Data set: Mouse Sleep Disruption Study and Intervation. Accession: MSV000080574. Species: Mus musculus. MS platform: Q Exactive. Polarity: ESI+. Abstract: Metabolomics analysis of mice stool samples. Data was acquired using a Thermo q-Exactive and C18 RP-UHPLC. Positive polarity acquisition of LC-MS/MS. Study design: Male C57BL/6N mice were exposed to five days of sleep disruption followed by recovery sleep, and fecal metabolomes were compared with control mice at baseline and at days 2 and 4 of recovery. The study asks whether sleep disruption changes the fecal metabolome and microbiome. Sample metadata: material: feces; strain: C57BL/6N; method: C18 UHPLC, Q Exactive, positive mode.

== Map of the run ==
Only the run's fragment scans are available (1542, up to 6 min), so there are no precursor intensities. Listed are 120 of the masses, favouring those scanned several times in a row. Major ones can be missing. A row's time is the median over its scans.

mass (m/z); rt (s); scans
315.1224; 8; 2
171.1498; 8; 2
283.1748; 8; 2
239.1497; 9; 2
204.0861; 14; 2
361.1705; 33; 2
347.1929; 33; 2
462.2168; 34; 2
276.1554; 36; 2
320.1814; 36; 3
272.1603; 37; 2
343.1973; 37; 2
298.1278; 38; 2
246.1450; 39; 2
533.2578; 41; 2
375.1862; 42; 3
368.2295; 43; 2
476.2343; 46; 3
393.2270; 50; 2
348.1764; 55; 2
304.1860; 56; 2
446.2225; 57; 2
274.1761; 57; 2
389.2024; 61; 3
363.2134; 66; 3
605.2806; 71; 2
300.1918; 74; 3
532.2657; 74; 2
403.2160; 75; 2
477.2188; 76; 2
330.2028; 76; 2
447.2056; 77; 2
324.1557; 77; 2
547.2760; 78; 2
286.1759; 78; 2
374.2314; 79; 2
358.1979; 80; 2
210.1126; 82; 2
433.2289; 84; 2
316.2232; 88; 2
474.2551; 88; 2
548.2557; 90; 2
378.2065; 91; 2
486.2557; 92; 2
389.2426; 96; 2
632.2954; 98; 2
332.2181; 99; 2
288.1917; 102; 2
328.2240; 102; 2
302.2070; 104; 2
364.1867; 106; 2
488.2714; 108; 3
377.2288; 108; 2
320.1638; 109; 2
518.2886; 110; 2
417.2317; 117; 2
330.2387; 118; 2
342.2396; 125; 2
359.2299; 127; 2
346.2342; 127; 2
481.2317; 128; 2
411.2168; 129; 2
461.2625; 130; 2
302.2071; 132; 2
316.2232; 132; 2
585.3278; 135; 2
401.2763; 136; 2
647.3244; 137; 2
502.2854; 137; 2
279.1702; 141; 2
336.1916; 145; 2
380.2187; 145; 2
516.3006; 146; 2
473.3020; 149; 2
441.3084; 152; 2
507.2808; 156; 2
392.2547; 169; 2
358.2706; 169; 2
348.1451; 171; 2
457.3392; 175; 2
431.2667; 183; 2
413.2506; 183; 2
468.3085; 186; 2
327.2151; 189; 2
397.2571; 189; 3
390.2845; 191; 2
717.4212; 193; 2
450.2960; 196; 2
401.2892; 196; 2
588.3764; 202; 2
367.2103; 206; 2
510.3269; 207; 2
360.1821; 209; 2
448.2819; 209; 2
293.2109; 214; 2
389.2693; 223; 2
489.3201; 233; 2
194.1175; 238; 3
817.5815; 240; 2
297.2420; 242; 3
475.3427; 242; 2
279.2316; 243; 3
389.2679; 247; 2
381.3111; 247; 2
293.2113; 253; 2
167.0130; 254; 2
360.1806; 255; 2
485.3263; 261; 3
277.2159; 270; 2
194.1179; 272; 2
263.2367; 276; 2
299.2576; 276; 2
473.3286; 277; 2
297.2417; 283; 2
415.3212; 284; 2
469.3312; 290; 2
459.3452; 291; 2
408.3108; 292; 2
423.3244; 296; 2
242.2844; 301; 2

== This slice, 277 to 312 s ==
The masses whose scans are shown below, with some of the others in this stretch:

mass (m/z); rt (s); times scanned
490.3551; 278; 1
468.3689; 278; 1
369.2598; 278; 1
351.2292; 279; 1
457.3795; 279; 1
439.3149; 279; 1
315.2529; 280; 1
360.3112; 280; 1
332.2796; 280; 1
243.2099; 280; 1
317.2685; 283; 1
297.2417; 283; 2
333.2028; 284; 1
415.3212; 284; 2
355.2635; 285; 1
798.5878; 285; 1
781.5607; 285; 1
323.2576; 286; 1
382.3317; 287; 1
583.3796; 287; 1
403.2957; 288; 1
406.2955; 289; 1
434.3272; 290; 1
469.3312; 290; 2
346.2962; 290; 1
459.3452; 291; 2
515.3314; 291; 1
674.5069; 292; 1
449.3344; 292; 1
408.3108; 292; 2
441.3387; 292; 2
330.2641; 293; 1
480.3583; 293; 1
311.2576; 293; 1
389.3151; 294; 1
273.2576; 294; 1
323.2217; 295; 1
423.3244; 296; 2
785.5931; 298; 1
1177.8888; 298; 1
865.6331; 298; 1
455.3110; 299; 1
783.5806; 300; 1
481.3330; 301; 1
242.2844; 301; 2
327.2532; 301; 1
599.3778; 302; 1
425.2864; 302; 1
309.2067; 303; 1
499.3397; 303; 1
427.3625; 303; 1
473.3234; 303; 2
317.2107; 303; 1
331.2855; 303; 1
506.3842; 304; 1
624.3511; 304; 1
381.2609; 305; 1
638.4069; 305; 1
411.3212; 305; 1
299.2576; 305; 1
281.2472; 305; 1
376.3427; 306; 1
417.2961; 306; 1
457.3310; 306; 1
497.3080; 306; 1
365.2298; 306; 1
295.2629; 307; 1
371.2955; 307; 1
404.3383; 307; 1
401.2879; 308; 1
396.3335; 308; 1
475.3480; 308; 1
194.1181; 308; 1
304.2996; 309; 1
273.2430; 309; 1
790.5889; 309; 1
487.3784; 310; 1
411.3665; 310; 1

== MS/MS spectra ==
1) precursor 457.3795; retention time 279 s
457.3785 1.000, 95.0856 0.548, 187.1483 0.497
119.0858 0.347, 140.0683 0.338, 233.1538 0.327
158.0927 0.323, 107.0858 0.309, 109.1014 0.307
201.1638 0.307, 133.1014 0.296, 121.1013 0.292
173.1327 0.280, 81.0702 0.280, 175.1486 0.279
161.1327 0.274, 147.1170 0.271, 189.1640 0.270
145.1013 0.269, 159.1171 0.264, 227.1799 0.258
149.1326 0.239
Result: Small ions: 173.1327 C13H17+, 161.1327 C12H17+, 159.1171 C12H15+, 149.1326 C11H17+, 147.1170 C11H15+, 145.1013 C11H13+, 133.1014 C10H13+, 121.1013 C9H13+, 119.0858 C9H11+, 109.1014 C8H13+, 107.0858 C8H11+, 95.0856 C7H11+, 81.0702 C6H9+. Ranked ion formulas (unconfirmed): C29H49N2O2+, score 0.35.

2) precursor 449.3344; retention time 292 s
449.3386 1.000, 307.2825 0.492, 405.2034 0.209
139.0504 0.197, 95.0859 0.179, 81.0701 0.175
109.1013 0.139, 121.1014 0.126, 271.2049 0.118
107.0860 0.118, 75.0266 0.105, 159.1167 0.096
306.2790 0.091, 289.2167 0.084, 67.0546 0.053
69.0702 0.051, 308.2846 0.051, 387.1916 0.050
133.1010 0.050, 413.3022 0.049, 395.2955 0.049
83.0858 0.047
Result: Small ions: 159.1167 C12H15+, 139.0504 C6H7N2O2+, 133.1010 C10H13+, 121.1014 C9H13+, 109.1013 C8H13+, 107.0860 C8H11+, 95.0859 C7H11+, 83.0858 C6H11+, 81.0701 C6H9+, 69.0702 C5H9+, 67.0546 C5H7+.

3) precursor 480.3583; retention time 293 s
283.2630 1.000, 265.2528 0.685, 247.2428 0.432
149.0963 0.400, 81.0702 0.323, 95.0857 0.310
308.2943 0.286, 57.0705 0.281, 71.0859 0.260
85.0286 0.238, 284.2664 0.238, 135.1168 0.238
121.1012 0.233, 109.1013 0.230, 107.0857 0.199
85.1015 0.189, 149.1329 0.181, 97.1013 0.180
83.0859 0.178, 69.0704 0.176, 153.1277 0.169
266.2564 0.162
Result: Small ions: 153.1277 C10H17O+, 149.1329 C11H17+, 149.0963 C10H13O+, 135.1168 C10H15+, 121.1012 C9H13+, 109.1013 C8H13+, 107.0857 C8H11+, 97.1013 C7H13+, 95.0857 C7H11+, 85.1015 C6H13+, 85.0286 C4H5O2+, 83.0859 C6H11+, 81.0702 C6H9+, 71.0859 C5H11+, 69.0704 C5H9+, 57.0705 C4H9+. Ranked ion formulas (unconfirmed): C30H46N3O2+, score 0.20.

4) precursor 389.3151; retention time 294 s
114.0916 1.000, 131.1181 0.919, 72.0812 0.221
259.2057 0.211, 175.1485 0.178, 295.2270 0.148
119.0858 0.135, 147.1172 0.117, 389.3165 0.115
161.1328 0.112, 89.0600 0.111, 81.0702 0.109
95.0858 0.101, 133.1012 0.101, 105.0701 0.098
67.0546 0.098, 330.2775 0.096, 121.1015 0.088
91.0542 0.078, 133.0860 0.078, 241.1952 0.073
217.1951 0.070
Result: Small ions: 161.1328 C12H17+, 147.1172 C11H15+, 133.1012 C10H13+, 131.1181 C6H15N2O+, 121.1015 C9H13+, 119.0858 C9H11+, 114.0916 C6H12NO+, 105.0701 C8H9+, 95.0858 C7H11+, 91.0542 C7H7+, 89.0600 C4H9O2+, 81.0702 C6H9+, 72.0812 C4H10N+, 67.0546 C5H7+. Ranked ion formulas (unconfirmed): C24H41N2O2+, score 0.33.

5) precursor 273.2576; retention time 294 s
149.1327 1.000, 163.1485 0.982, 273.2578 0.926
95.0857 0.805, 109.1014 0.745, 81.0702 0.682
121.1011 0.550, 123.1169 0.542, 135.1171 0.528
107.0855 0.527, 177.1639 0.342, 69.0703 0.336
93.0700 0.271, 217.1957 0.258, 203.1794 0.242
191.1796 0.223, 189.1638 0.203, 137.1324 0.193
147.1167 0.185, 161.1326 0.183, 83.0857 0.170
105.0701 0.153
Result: Ion formula C20H33+; adduct and structure open. Estimated probability 1.00.
Peaks: 69.0703: C5H9+ | 81.0702: C6H9+ (C14H24 lost) | 83.0857: C6H11+ (C14H22 lost) | 93.0700: C7H9+ (C13H24 lost) | 95.0857: C7H11+ (C13H22 lost) | 105.0701: C8H9+ (C12H24 lost) | 107.0855: C8H11+ (C12H22 lost) | 109.1014: C8H13+ (C12H20 lost) | 121.1011: C9H13+ (C11H20 lost) | 123.1169: C9H15+ (C11H18 lost) | 135.1171: C10H15+ (C10H18 lost) | 137.1324: C10H17+ (C10H16 lost) | 147.1167: C11H15+ (C9H18 lost) | 149.1327: C11H17+ (C9H16 lost) | 161.1326: C12H17+ (C8H16 lost) | 163.1485: C12H19+ (C8H14 lost) | 177.1639: C13H21+ (C7H12 lost) | 189.1638: C14H21+ (C6H12 lost) | 191.1796: C14H23+ (C6H10 lost) | 203.1794: C15H23+ (C5H10 lost) | 217.1957: C16H25+ (C4H8 lost) | 273.2578: C20H33+ precursor

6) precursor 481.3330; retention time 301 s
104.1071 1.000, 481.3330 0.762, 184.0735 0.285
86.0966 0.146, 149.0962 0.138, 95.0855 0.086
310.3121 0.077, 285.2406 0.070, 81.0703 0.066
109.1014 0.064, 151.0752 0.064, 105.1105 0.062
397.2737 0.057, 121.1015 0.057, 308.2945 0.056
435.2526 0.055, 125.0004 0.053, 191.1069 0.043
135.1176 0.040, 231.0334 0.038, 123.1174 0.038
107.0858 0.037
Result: Small ions: 121.1015 C9H13+, 109.1014 C8H13+, 104.1071 C5H14NO+, 95.0855 C7H11+, 86.0966 C5H12N+, 81.0703 C6H9+. Often a marker: 104.1071 (choline); isomers are possible.

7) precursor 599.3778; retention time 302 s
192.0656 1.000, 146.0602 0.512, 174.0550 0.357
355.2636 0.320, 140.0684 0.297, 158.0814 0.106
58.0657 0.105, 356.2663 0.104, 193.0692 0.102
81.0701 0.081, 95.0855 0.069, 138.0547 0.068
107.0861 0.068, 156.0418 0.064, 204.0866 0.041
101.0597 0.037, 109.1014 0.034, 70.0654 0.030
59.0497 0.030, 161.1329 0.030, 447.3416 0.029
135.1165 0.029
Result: Small ions: 158.0814 C7H12NO3+, 107.0861 C8H11+, 95.0855 C7H11+, 81.0701 C6H9+, 58.0657 C3H8N+.

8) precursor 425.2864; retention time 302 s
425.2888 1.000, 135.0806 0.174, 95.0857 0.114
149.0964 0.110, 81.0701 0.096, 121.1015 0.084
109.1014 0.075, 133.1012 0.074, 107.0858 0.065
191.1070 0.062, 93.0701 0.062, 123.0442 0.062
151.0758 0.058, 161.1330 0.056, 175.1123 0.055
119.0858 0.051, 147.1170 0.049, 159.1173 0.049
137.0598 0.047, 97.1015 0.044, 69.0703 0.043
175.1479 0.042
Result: Small ions: 161.1330 C12H17+, 159.1173 C12H15+, 149.0964 C10H13O+, 147.1170 C11H15+, 135.0806 C9H11O+, 133.1012 C10H13+, 121.1015 C9H13+, 119.0858 C9H11+, 109.1014 C8H13+, 107.0858 C8H11+, 97.1015 C7H13+, 95.0857 C7H11+, 93.0701 C7H9+, 81.0701 C6H9+, 69.0703 C5H9+. Ranked ion formulas (unconfirmed): C19H41N2O8+, score 0.14.

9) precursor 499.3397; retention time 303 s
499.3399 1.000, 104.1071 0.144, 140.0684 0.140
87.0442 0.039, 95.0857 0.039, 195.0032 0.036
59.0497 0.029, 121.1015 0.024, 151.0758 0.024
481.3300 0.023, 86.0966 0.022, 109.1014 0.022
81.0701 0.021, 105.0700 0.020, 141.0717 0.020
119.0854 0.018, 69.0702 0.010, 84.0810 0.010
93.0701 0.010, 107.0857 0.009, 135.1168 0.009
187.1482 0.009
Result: Neutral losses: H2O to 481.3300. Small ions: 135.1168 C10H15+, 121.1015 C9H13+, 119.0854 C9H11+, 109.1014 C8H13+, 107.0857 C8H11+, 105.0700 C8H9+, 104.1071 C5H14NO+, 95.0857 C7H11+, 93.0701 C7H9+, 87.0442 C4H7O2+, 86.0966 C5H12N+, 84.0810 C5H10N+, 81.0701 C6H9+, 69.0702 C5H9+, 59.0497 C3H7O+. Often a marker: 104.1071 (choline); isomers are possible.

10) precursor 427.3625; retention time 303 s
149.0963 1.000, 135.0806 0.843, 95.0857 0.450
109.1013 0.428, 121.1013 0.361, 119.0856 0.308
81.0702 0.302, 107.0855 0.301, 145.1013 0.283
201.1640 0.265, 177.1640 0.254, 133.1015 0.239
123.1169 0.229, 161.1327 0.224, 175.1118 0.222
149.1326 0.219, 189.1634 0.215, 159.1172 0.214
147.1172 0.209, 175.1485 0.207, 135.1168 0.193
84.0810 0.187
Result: Small ions: 161.1327 C12H17+, 159.1172 C12H15+, 149.1326 C11H17+, 149.0963 C10H13O+, 147.1172 C11H15+, 145.1013 C11H13+, 135.1168 C10H15+, 135.0806 C9H11O+, 133.1015 C10H13+, 123.1169 C9H15+, 121.1013 C9H13+, 119.0856 C9H11+, 109.1013 C8H13+, 107.0855 C8H11+, 95.0857 C7H11+, 84.0810 C5H10N+, 81.0702 C6H9+. Often a marker: 84.0810 (lysine or pipecolate immonium); isomers are possible. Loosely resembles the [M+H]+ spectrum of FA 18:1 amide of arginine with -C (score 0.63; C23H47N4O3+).

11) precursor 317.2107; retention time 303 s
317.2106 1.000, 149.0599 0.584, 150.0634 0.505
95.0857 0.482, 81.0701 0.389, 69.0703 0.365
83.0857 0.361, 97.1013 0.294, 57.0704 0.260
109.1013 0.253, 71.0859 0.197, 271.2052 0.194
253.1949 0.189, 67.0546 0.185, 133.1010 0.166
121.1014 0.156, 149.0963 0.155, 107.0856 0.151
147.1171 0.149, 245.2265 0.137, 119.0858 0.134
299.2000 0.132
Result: Ion formula C20H29O3+; adduct and structure open. Estimated probability 1.00.
Chance of each structure: 0.48 CC(C)(O)c1ccc2c(c1)CCC1C(C)(C(=O)O)CCCC21C as [M+H]+ | 0.13 CC1(C(=O)O)CCCC2(C)C3CCC4CC3(CCC12)CC4C(=O)O as [M+H-H2O]+ | 0.05 CC(C)c1ccc2c(c1)C(O)CC1C(C)(C(=O)O)CCCC21C as [M+H]+ | 0.03 C=C1C(=O)C23CCC4C(C)(C(=O)O)CCCC4(C)C2CCC1C3 as [M+H]+ | 0.31 not listed
Peaks: 57.0704: C4H9+ | 67.0546: C5H7+ | 69.0703: C5H9+ | 71.0859: C5H11+ | 81.0701: C6H9+ | 83.0857: C6H11+ | 95.0857: C7H11+ | 97.1013: C7H13+ | 107.0856: C8H11+ | 109.1013: C8H13+ | 119.0858: C9H11+ (C11H18O3 lost) | 121.1014: C9H13+ (C11H16O3 lost) | 133.1010: C10H13+ (C10H16O3 lost) | 147.1171: C11H15+ (C9H14O3 lost) | 149.0599: C9H9O2+ (C11H20O lost) | 149.0963: C10H13O+ (C10H16O2 lost) | 245.2265: C18H29+ (C2O3 lost) | 253.1949: C19H25+ (CH2O2 + H2O lost) | 271.2052: C19H27O+ (CH2O2 lost) | 299.2000: C20H27O2+ (H2O lost) | 317.2106: C20H29O3+ precursor

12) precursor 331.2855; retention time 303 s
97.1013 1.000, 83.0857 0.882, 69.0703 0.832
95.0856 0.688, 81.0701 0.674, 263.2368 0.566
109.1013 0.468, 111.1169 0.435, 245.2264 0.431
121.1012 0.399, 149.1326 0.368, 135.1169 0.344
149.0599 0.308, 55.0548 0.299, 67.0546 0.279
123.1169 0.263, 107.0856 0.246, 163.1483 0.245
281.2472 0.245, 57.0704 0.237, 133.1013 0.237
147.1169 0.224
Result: C19H39O4+; most likely C19H38O4 as [M+H]+. No structure assigned. Estimated probability 1.00. Likely class: Fatty Acyls.
Chance of each structure for C19H38O4 [M+H]+: 0.18 methyl 9,18-dihydroxyoctadecanoate, COC(=O)CCCCCCCC(O)CCCCCCCCCO | 0.16 methyl 10,18-dihydroxyoctadecanoate, COC(=O)CCCCCCCCC(O)CCCCCCCCO | 0.04 methyl 9,10-dihydroxyoctadecanoate, CCCCCCCCC(O)C(O)CCCCCCCC(=O)OC | 0.62 not listed
Peaks: 55.0548: C4H7+ | 57.0704: C4H9+ | 67.0546: C5H7+ | 69.0703: C5H9+ | 81.0701: C6H9+ | 83.0857: C6H11+ | 95.0856: C7H11+ | 97.1013: C7H13+ | 107.0856: C8H11+ | 109.1013: C8H13+ | 111.1169: C8H15+ | 121.1012: C9H13+ | 123.1169: C9H15+ | 133.1013: C10H13+ | 135.1169: C10H15+ | 147.1169: C11H15+ | 149.1326: C11H17+ | 163.1483: C12H19+ | 245.2264: C18H29+ | 263.2368: C18H31O+ | 281.2472: C18H33O2+

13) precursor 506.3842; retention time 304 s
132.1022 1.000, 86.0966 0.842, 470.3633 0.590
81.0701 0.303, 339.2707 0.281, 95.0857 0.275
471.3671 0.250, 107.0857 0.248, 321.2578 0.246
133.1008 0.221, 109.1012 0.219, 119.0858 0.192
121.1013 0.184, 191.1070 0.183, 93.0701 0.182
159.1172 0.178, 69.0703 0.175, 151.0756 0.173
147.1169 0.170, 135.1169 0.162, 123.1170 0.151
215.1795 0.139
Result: Tentative composition C30H52NO5+. This ion alone may not settle the call. Estimated probability 0.74.
Peaks: 69.0703: C5H9+ | 81.0701: C6H9+ | 93.0701: C7H9+ | 95.0857: C7H11+ | 107.0857: C8H11+ | 109.1012: C8H13+ | 119.0858: C9H11+ | 121.1013: C9H13+ | 123.1170: C9H15+ | 133.1008: C10H13+ | 135.1169: C10H15+ | 147.1169: C11H15+ | 151.0756: C9H11O2+ | 159.1172: C12H15+ | 191.1070: C12H15O2+ | 215.1795: C16H23+ | 470.3633: C30H48NO3+ (2 H2O lost)

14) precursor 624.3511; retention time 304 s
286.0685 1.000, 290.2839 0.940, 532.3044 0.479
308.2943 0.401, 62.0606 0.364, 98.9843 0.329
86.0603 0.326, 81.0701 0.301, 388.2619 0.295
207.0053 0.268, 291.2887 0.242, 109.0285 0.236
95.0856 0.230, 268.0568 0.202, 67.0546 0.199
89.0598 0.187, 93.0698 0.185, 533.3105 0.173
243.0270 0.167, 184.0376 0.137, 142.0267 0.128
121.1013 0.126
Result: Small ions: 121.1013 C9H13+, 95.0856 C7H11+, 93.0698 C7H9+, 89.0598 C4H9O2+, 86.0603 C4H8NO+, 81.0701 C6H9+, 67.0546 C5H7+, 62.0606 C2H8NO+. Often a marker: 89.0598 (polyethylene glycol unit); isomers are possible. Ranked ion formulas (unconfirmed): C29H55NO11P+, score 0.22.

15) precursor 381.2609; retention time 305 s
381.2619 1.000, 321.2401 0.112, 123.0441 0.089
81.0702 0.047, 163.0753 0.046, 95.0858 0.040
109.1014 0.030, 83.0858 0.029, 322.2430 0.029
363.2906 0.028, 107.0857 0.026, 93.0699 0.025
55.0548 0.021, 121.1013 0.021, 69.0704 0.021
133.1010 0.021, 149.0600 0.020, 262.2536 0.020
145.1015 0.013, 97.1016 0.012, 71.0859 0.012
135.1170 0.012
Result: Ion formula C20H38NaO5+; adduct and structure open. This ion alone may not settle the call. Estimated probability 0.90.
Peaks: 55.0548: C4H7+ | 69.0704: C5H9+ | 71.0859: C5H11+ | 81.0702: C6H9+ | 83.0858: C6H11+ | 93.0699: C7H9+ | 95.0858: C7H11+ | 97.1016: C7H13+ | 107.0857: C8H11+ | 109.1014: C8H13+ | 121.1013: C9H13+ | 123.0441: C7H7O2+ | 133.1010: C10H13+ | 135.1170: C10H15+ | 145.1015: C11H13+ | 149.0600: C9H9O2+ | 163.0753: C10H11O2+ | 321.2401: C18H34NaO3+ (C2H4O2 lost) | 381.2619: C20H38NaO5+ precursor

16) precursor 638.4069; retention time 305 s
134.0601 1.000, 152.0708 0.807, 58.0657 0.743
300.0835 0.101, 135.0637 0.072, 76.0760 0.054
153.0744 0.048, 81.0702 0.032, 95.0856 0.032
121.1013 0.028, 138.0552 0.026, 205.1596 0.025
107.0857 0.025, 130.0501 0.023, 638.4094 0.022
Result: Ion formula C38H56NO7+; adduct and structure open. Estimated probability 0.98. Likely class: Prenol lipids.
Peaks: 58.0657: C3H8N+ | 76.0760: C3H10NO+ | 134.0601: C8H8NO+ | 152.0708: C8H10NO2+ | 638.4094: C38H56NO7+ precursor

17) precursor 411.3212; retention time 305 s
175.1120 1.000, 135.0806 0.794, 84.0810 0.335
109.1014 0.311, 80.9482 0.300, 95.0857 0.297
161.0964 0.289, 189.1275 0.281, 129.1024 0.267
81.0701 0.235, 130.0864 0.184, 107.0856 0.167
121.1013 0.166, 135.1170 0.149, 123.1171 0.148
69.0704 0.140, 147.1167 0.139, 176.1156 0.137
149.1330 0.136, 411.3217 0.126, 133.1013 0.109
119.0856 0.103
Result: Ranked ion formulas (unconfirmed): C23H43N2O4+, score 0.61. Top candidate: [M+H]+ of C23H42N2O4. If C23H43N2O4+: assigned product ions: 189.1275 C13H17O+, 175.1120 C12H15O+, 161.0964 C11H13O+, 149.1330 C11H17+, 147.1167 C11H15+, 135.1170 C10H15+, 135.0806 C9H11O+, 133.1013 C10H13+, 130.0864 C6H12NO2+, 123.1171 C9H15+, 121.1013 C9H13+, 119.0856 C9H11+, 109.1014 C8H13+, 107.0856 C8H11+, 95.0857 C7H11+, 84.0810 C5H10N+, 81.0701 C6H9+, 69.0704 C5H9+. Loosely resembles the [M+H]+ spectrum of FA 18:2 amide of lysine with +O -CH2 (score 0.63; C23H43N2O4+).

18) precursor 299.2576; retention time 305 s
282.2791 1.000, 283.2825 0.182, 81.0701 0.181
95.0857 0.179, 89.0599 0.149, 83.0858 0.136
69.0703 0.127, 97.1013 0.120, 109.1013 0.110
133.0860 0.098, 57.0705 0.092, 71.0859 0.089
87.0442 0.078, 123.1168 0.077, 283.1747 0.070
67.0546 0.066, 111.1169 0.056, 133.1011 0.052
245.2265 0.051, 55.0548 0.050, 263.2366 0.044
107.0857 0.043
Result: Ion formula C18H35O3+; adduct and structure open. Much of the strong signal is not assigned to this ion.

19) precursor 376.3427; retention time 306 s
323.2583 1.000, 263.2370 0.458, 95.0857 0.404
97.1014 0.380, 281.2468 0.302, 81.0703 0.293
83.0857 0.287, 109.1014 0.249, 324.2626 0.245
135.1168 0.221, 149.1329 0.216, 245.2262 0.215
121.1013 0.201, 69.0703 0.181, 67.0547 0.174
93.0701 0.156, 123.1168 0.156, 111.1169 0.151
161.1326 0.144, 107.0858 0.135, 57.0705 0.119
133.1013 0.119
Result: C21H46NO4+; most likely C21H42O4 as [M+NH4]+. No structure assigned. Estimated probability 0.89.
Peaks: 57.0705: C4H9+ | 67.0547: C5H7+ | 69.0703: C5H9+ | 81.0703: C6H9+ | 83.0857: C6H11+ | 93.0701: C7H9+ | 95.0857: C7H11+ | 97.1014: C7H13+ | 107.0858: C8H11+ | 109.1014: C8H13+ | 111.1169: C8H15+ | 121.1013: C9H13+ | 123.1168: C9H15+ | 133.1013: C10H13+ | 135.1168: C10H15+ | 149.1329: C11H17+ | 161.1326: C12H17+ | 245.2262: C18H29+ | 263.2370: C18H31O+ | 281.2468: C18H33O2+

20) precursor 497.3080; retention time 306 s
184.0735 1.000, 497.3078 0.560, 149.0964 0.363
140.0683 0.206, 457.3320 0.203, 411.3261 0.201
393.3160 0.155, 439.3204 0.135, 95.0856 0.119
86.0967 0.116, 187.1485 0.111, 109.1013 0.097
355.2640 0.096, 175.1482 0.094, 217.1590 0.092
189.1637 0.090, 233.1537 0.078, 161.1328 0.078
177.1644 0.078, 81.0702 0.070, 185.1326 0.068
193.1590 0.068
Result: Small ions: 161.1328 C12H17+, 149.0964 C10H13O+, 109.1013 C8H13+, 95.0856 C7H11+, 86.0967 C5H12N+, 81.0702 C6H9+.

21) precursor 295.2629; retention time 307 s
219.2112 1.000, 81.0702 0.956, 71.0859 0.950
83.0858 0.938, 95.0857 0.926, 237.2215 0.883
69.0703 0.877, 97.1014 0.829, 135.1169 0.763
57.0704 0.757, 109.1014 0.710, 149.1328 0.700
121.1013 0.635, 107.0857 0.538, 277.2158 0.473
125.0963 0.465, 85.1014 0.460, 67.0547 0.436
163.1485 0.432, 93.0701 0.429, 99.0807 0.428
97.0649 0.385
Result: Ion formula C19H35O2+; adduct and structure open. Estimated probability 1.00. Likely class: Fatty Acyls.
Peaks: 57.0704: C4H9+ | 67.0547: C5H7+ | 69.0703: C5H9+ | 71.0859: C5H11+ | 81.0702: C6H9+ | 83.0858: C6H11+ | 85.1014: C6H13+ | 93.0701: C7H9+ | 95.0857: C7H11+ | 97.0649: C6H9O+ (C13H26O lost) | 97.1014: C7H13+ (C12H22O2 lost) | 99.0807: C6H11O+ (C13H24O lost) | 107.0857: C8H11+ (C11H24O2 lost) | 109.1014: C8H13+ (C11H22O2 lost) | 121.1013: C9H13+ (C10H22O2 lost) | 125.0963: C8H13O+ (C11H22O lost) | 135.1169: C10H15+ (C9H20O2 lost) | 149.1328: C11H17+ (C8H18O2 lost) | 163.1485: C12H19+ (C7H16O2 lost) | 219.2112: C16H27+ (C3H8O2 lost) | 237.2215: C16H29O+ (C3H6O lost)

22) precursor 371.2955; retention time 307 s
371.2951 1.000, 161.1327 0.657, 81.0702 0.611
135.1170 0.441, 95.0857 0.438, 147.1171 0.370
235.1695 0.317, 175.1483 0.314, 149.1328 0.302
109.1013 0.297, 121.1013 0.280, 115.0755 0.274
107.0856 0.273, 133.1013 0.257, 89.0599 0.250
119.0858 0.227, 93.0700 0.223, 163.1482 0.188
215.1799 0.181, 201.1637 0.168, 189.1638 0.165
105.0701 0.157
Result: Likely Methyl Deoxycholate, COC(=O)CCC(C)C1CCC2C3CCC4CC(O)CCC4(C)C3CC(O)C12C or a close isomer (C25H42O4, [M+H-2H2O]+). Estimated probability 0.83. Likely class: Steroids and steroid derivatives.
Chance of each structure: 0.48 Methyl Deoxycholate, COC(=O)CCC(C)C1CCC2C3CCC4CC(O)CCC4(C)C3CC(O)C12C as [M+H-2H2O]+ | 0.06 COC(=O)CCC(C)C1CCC2C3C(O)CC4CC(O)CCC4(C)C3CCC12C as [M+H-2H2O]+ | 0.05 COC(=O)CCC(C)C1CCC2C3CCC4C=CCCC4(C)C3CC(O)C12C as [M+H-H2O]+ | 0.05 COC(=O)CCC(C)C1CCC2C3CCC4CC(O)CCC4(C)C3C(O)CC12C as [M+H-2H2O]+ | 0.03 CC(CCC(=O)O)C1(C)CCC2C3C(O)CC4CC(O)CCC4(C)C3CCC21C as [M+H-2H2O]+ | 0.33 not listed
Peaks: 81.0702: C6H9+ | 93.0700: C7H9+ | 95.0857: C7H11+ | 105.0701: C8H9+ | 107.0856: C8H11+ | 109.1013: C8H13+ | 115.0755: C6H11O2+ | 119.0858: C9H11+ | 121.1013: C9H13+ | 133.1013: C10H13+ | 135.1170: C10H15+ | 147.1171: C11H15+ | 149.1328: C11H17+ | 161.1327: C12H17+ | 163.1482: C12H19+ | 175.1483: C13H19+ (C12H20O2 lost) | 189.1638: C14H21+ (C11H18O2 lost) | 201.1637: C15H21+ (C10H18O2 lost) | 215.1799: C16H23+ (C9H16O2 lost) | 235.1695: C15H23O2+ (C10H16 lost) | 371.2951: C25H39O2+ precursor

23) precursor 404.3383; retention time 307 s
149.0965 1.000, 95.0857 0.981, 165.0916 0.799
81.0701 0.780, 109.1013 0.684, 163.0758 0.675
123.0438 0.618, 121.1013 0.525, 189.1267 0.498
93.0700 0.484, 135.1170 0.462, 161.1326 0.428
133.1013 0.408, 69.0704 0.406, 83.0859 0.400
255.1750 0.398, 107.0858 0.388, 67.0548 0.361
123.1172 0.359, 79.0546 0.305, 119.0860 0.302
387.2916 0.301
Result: Tentative composition C22H46NO5+. This ion alone may not settle the call. Estimated probability 0.73.
Peaks: 67.0548: C5H7+ | 69.0704: C5H9+ | 79.0546: C6H7+ | 81.0701: C6H9+ | 83.0859: C6H11+ | 93.0700: C7H9+ | 95.0857: C7H11+ | 107.0858: C8H11+ | 109.1013: C8H13+ | 119.0860: C9H11+ | 121.1013: C9H13+ | 123.0438: C7H7O2+ | 123.1172: C9H15+ | 133.1013: C10H13+ | 135.1170: C10H15+ | 149.0965: C10H13O+ | 161.1326: C12H17+ | 163.0758: C10H11O2+ | 165.0916: C10H13O2+ | 189.1267: C13H17O+

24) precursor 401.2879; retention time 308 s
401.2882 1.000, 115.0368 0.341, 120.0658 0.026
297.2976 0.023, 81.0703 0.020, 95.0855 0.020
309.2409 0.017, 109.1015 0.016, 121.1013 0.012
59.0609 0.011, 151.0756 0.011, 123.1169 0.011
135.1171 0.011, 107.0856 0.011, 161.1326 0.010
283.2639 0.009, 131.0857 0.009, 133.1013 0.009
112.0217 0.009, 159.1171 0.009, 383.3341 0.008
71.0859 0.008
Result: C20H42NaO6+; most likely C20H42O6 as [M+Na]+. No structure assigned. Estimated probability 0.72.
Peaks: 81.0703: C6H9+ | 95.0855: C7H11+ | 109.1015: C8H13+ | 115.0368: C3H8NaO3+ | 309.2409: C17H34NaO3+ (C3H8O3 lost) | 401.2882: C20H42NaO6+ precursor

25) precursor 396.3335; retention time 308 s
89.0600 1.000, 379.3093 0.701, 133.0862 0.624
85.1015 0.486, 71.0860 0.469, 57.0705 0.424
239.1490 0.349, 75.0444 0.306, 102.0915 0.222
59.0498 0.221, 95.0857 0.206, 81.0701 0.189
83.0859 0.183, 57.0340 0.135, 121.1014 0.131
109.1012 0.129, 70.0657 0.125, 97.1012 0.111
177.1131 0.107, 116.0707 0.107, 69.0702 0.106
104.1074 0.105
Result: Appears at about the same time as scan 24, and together they fit one molecule, C20H42O6, as [M+Na]+ there and [M+NH4]+ here. That would make the ion C20H46NO6+.
Peaks: 57.0340: C3H5O+ | 57.0705: C4H9+ | 59.0498: C3H7O+ | 69.0702: C5H9+ | 71.0860: C5H11+ | 75.0444: C3H7O2+ | 81.0701: C6H9+ | 83.0859: C6H11+ | 85.1015: C6H13+ | 89.0600: C4H9O2+ | 95.0857: C7H11+ | 97.1012: C7H13+ | 109.1012: C8H13+ | 121.1014: C9H13+ | 133.0862: C6H13O3+ | 177.1131: C8H17O4+ | 239.1490: C10H23O6+ (C10H23N lost)

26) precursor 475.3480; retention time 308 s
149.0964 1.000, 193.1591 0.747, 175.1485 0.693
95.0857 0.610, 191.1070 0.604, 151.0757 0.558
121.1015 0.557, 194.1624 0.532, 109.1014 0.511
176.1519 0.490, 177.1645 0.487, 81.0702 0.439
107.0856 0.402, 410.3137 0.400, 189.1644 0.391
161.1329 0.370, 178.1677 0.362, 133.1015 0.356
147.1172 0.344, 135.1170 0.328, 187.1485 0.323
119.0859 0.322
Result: Small ions: 161.1329 C12H17+, 149.0964 C10H13O+, 147.1172 C11H15+, 135.1170 C10H15+, 133.1015 C10H13+, 121.1015 C9H13+, 119.0859 C9H11+, 109.1014 C8H13+, 107.0856 C8H11+, 95.0857 C7H11+, 81.0702 C6H9+. Ranked ion formulas (unconfirmed): C23H47N4O6+, score 0.16.

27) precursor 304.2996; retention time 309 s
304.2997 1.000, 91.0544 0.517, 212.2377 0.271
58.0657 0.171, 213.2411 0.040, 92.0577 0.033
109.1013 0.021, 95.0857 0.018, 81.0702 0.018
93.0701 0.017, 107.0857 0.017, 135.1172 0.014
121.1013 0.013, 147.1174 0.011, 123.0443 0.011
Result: Likely Benzododecinium, CCCCCCCCCCCC[N+](C)(C)Cc1ccccc1 or a close isomer (C21H38N, [M]+). Estimated probability 0.81.
Peaks: 58.0657: C3H8N+ | 91.0544: C7H7+ | 109.1013: C8H13+ (C13H25N lost) | 212.2377: C14H30N+ (C7H8 lost) | 304.2997: C21H38N+ precursor

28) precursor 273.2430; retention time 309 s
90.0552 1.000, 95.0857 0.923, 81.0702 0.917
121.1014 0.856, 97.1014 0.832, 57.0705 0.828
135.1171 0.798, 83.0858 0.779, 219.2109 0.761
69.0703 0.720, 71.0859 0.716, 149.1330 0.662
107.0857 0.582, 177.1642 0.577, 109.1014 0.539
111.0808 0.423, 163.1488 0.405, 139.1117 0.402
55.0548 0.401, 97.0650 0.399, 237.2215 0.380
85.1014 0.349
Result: C16H33O3+; most likely C16H32O3 as [M+H]+. No structure assigned. Estimated probability 0.99.
Peaks: 55.0548: C4H7+ | 57.0705: C4H9+ | 69.0703: C5H9+ | 71.0859: C5H11+ | 81.0702: C6H9+ | 83.0858: C6H11+ (C10H22O3 lost) | 85.1014: C6H13+ (C10H20O3 lost) | 95.0857: C7H11+ | 97.0650: C6H9O+ | 97.1014: C7H13+ (C9H20O3 lost) | 107.0857: C8H11+ | 109.1014: C8H13+ | 111.0808: C7H11O+ | 121.1014: C9H13+ | 135.1171: C10H15+ | 139.1117: C9H15O+ | 149.1330: C11H17+ | 177.1642: C13H21+ | 219.2109: C16H27+ (3 H2O lost) | 237.2215: C16H29O+ (2 H2O lost)

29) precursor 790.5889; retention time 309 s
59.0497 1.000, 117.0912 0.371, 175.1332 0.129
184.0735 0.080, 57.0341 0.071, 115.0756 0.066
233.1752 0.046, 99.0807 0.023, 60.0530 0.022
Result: Likely CC(O)COC(C)COC(C)COC(C)COC(C)COC(C)COC(C)COC(C)COC(C)COC(C)COC(C)COC(C)COC(C)CO (C39H80O14, [M+NH4]+). Estimated probability 0.77.
Chance of each structure for C39H80O14 [M+NH4]+: 0.77 CC(O)COC(C)COC(C)COC(C)COC(C)COC(C)COC(C)COC(C)COC(C)COC(C)COC(C)COC(C)COC(C)CO | 0.23 not listed
Peaks: 57.0341: C3H5O+ | 59.0497: C3H7O+ | 115.0756: C6H11O2+ | 117.0912: C6H13O2+ | 175.1332: C9H19O3+ | 233.1752: C12H25O4+

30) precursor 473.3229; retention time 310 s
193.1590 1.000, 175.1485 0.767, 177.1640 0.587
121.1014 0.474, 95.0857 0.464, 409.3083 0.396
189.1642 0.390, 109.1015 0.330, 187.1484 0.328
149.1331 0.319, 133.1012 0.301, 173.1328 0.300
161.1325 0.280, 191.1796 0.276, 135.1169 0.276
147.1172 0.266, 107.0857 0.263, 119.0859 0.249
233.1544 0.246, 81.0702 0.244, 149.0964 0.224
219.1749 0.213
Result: Neutral losses: CH2O2 + H2O to 409.3083. Small ions: 173.1328 C13H17+, 161.1325 C12H17+, 149.1331 C11H17+, 149.0964 C10H13O+, 147.1172 C11H15+, 135.1169 C10H15+, 133.1012 C10H13+, 121.1014 C9H13+, 119.0859 C9H11+, 109.1015 C8H13+, 107.0857 C8H11+, 95.0857 C7H11+, 81.0702 C6H9+. Ranked ion formulas (unconfirmed): C24H45N2O7+, score 0.39.

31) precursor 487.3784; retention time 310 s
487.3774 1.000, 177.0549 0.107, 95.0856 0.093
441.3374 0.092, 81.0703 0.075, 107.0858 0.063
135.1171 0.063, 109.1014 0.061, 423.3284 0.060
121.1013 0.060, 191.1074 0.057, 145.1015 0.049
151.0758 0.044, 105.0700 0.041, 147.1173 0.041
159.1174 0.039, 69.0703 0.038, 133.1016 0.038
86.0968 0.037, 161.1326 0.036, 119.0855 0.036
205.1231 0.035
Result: Neutral losses: C2H6O to 441.3374. Small ions: 161.1326 C12H17+, 159.1174 C12H15+, 147.1173 C11H15+, 145.1015 C11H13+, 135.1171 C10H15+, 133.1016 C10H13+, 121.1013 C9H13+, 119.0855 C9H11+, 109.1014 C8H13+, 107.0858 C8H11+, 105.0700 C8H9+, 95.0856 C7H11+, 86.0968 C5H12N+, 81.0703 C6H9+, 69.0703 C5H9+. Often a marker: 86.0968 (leucine or isoleucine immonium); isomers are possible.

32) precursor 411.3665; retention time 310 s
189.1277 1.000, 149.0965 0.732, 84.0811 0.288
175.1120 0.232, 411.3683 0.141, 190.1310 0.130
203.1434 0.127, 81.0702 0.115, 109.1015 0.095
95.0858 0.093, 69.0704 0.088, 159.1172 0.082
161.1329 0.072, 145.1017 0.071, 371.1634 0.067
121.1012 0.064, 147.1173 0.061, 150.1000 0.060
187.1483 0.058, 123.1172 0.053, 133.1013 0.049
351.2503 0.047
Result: Small ions: 161.1329 C12H17+, 159.1172 C12H15+, 149.0965 C10H13O+, 147.1173 C11H15+, 145.1017 C11H13+, 123.1172 C9H15+, 121.1012 C9H13+, 109.1015 C8H13+, 95.0858 C7H11+, 84.0811 C5H10N+, 81.0702 C6H9+, 69.0704 C5H9+. Often a marker: 84.0811 (lysine or pipecolate immonium); isomers are possible.

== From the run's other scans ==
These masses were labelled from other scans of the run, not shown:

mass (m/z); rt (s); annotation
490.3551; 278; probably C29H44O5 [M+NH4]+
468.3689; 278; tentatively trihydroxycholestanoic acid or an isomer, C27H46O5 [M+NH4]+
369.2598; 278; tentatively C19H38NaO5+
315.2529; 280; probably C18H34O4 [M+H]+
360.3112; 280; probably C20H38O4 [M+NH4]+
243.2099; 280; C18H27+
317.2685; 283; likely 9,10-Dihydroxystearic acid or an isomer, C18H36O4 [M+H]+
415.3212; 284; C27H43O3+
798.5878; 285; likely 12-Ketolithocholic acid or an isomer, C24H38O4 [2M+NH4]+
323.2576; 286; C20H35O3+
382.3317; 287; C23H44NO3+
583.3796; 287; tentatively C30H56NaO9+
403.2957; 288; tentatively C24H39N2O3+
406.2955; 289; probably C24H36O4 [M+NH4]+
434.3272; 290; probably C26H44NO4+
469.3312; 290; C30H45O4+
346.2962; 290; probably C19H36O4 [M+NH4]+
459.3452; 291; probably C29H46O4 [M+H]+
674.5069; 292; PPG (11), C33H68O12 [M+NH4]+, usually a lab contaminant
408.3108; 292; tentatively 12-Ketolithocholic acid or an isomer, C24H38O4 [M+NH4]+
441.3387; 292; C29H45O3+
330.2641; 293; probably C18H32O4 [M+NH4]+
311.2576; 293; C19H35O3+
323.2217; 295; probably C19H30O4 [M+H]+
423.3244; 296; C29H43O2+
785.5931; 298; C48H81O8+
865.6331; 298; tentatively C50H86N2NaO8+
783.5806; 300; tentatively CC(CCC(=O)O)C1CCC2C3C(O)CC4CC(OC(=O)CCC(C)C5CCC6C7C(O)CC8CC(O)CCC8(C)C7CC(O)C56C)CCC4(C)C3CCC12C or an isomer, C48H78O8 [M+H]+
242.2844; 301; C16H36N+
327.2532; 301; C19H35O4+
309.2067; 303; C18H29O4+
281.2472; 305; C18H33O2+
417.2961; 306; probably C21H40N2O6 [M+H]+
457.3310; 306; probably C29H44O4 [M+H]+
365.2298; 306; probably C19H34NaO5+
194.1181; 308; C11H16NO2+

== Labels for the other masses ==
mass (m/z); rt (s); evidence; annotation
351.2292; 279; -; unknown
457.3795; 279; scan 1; unknown
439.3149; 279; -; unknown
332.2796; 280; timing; probably [M+NH4]+ of the molecule that gives 315.2529 (C18H34O4)
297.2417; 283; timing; probably [M+H-H2O]+ of the molecule that gives 315.2529 (C18H34O4)
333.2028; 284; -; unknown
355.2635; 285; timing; probably [M+H-2H2O]+ of the molecule that gives 798.5878 (likely 12-Ketolithocholic acid or an isomer)
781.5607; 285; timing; probably [2M+H]+ of the molecule that gives 798.5878 (likely 12-Ketolithocholic acid or an isomer)
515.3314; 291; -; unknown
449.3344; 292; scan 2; unknown
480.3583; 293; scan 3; unknown
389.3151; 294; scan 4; unknown
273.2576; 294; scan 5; C20H33+
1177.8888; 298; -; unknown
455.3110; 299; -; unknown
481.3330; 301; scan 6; unknown
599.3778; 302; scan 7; unknown
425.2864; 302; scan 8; unknown
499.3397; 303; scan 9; unknown
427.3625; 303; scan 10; unknown
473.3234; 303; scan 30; unknown
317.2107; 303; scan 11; C20H29O3+
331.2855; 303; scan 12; probably C19H38O4 [M+H]+
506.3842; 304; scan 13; tentatively C30H52NO5+
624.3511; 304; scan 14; unknown
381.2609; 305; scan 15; probably C20H38NaO5+
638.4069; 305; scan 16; C38H56NO7+
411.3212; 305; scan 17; unknown
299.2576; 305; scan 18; probably C18H35O3+ (the spectrum may be mixed)
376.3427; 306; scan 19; probably C21H42O4 [M+NH4]+
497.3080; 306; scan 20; unknown
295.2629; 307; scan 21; C19H35O2+
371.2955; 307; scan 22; likely Methyl Deoxycholate or an isomer, C25H42O4 [M+H-2H2O]+
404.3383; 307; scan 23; tentatively C22H46NO5+
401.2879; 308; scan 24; probably C20H42O6 [M+Na]+
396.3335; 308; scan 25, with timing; probably [M+NH4]+ of the molecule that gives 401.2879 (C20H42O6)
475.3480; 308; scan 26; unknown
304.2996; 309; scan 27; likely Benzododecinium or an isomer, C21H38N [M]+, usually a lab contaminant
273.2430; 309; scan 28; probably C16H32O3 [M+H]+
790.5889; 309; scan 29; likely CC(O)COC(C)COC(C)COC(C)COC(C)COC(C)COC(C)COC(C)COC(C)COC(C)COC(C)COC(C)COC(C)CO, C39H80O14 [M+NH4]+, usually a lab contaminant
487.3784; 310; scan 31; unknown
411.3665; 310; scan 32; unknown

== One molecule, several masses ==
- At 280 s, 3 masses probably come from one molecule, C18H34O4: 315.2529 [M+H]+, 332.2796 [M+NH4]+ and 297.2417 [M+H-H2O]+.
- At 285 s, 3 masses probably come from one molecule, likely 12-Ketolithocholic acid or an isomer (C24H38O4): 798.5878 [2M+NH4]+, 355.2635 [M+H-2H2O]+ and 781.5607 [2M+H]+.
- At 308 s, 2 masses probably come from one molecule, C20H42O6: 401.2879 [M+Na]+ and 396.3335 [M+NH4]+.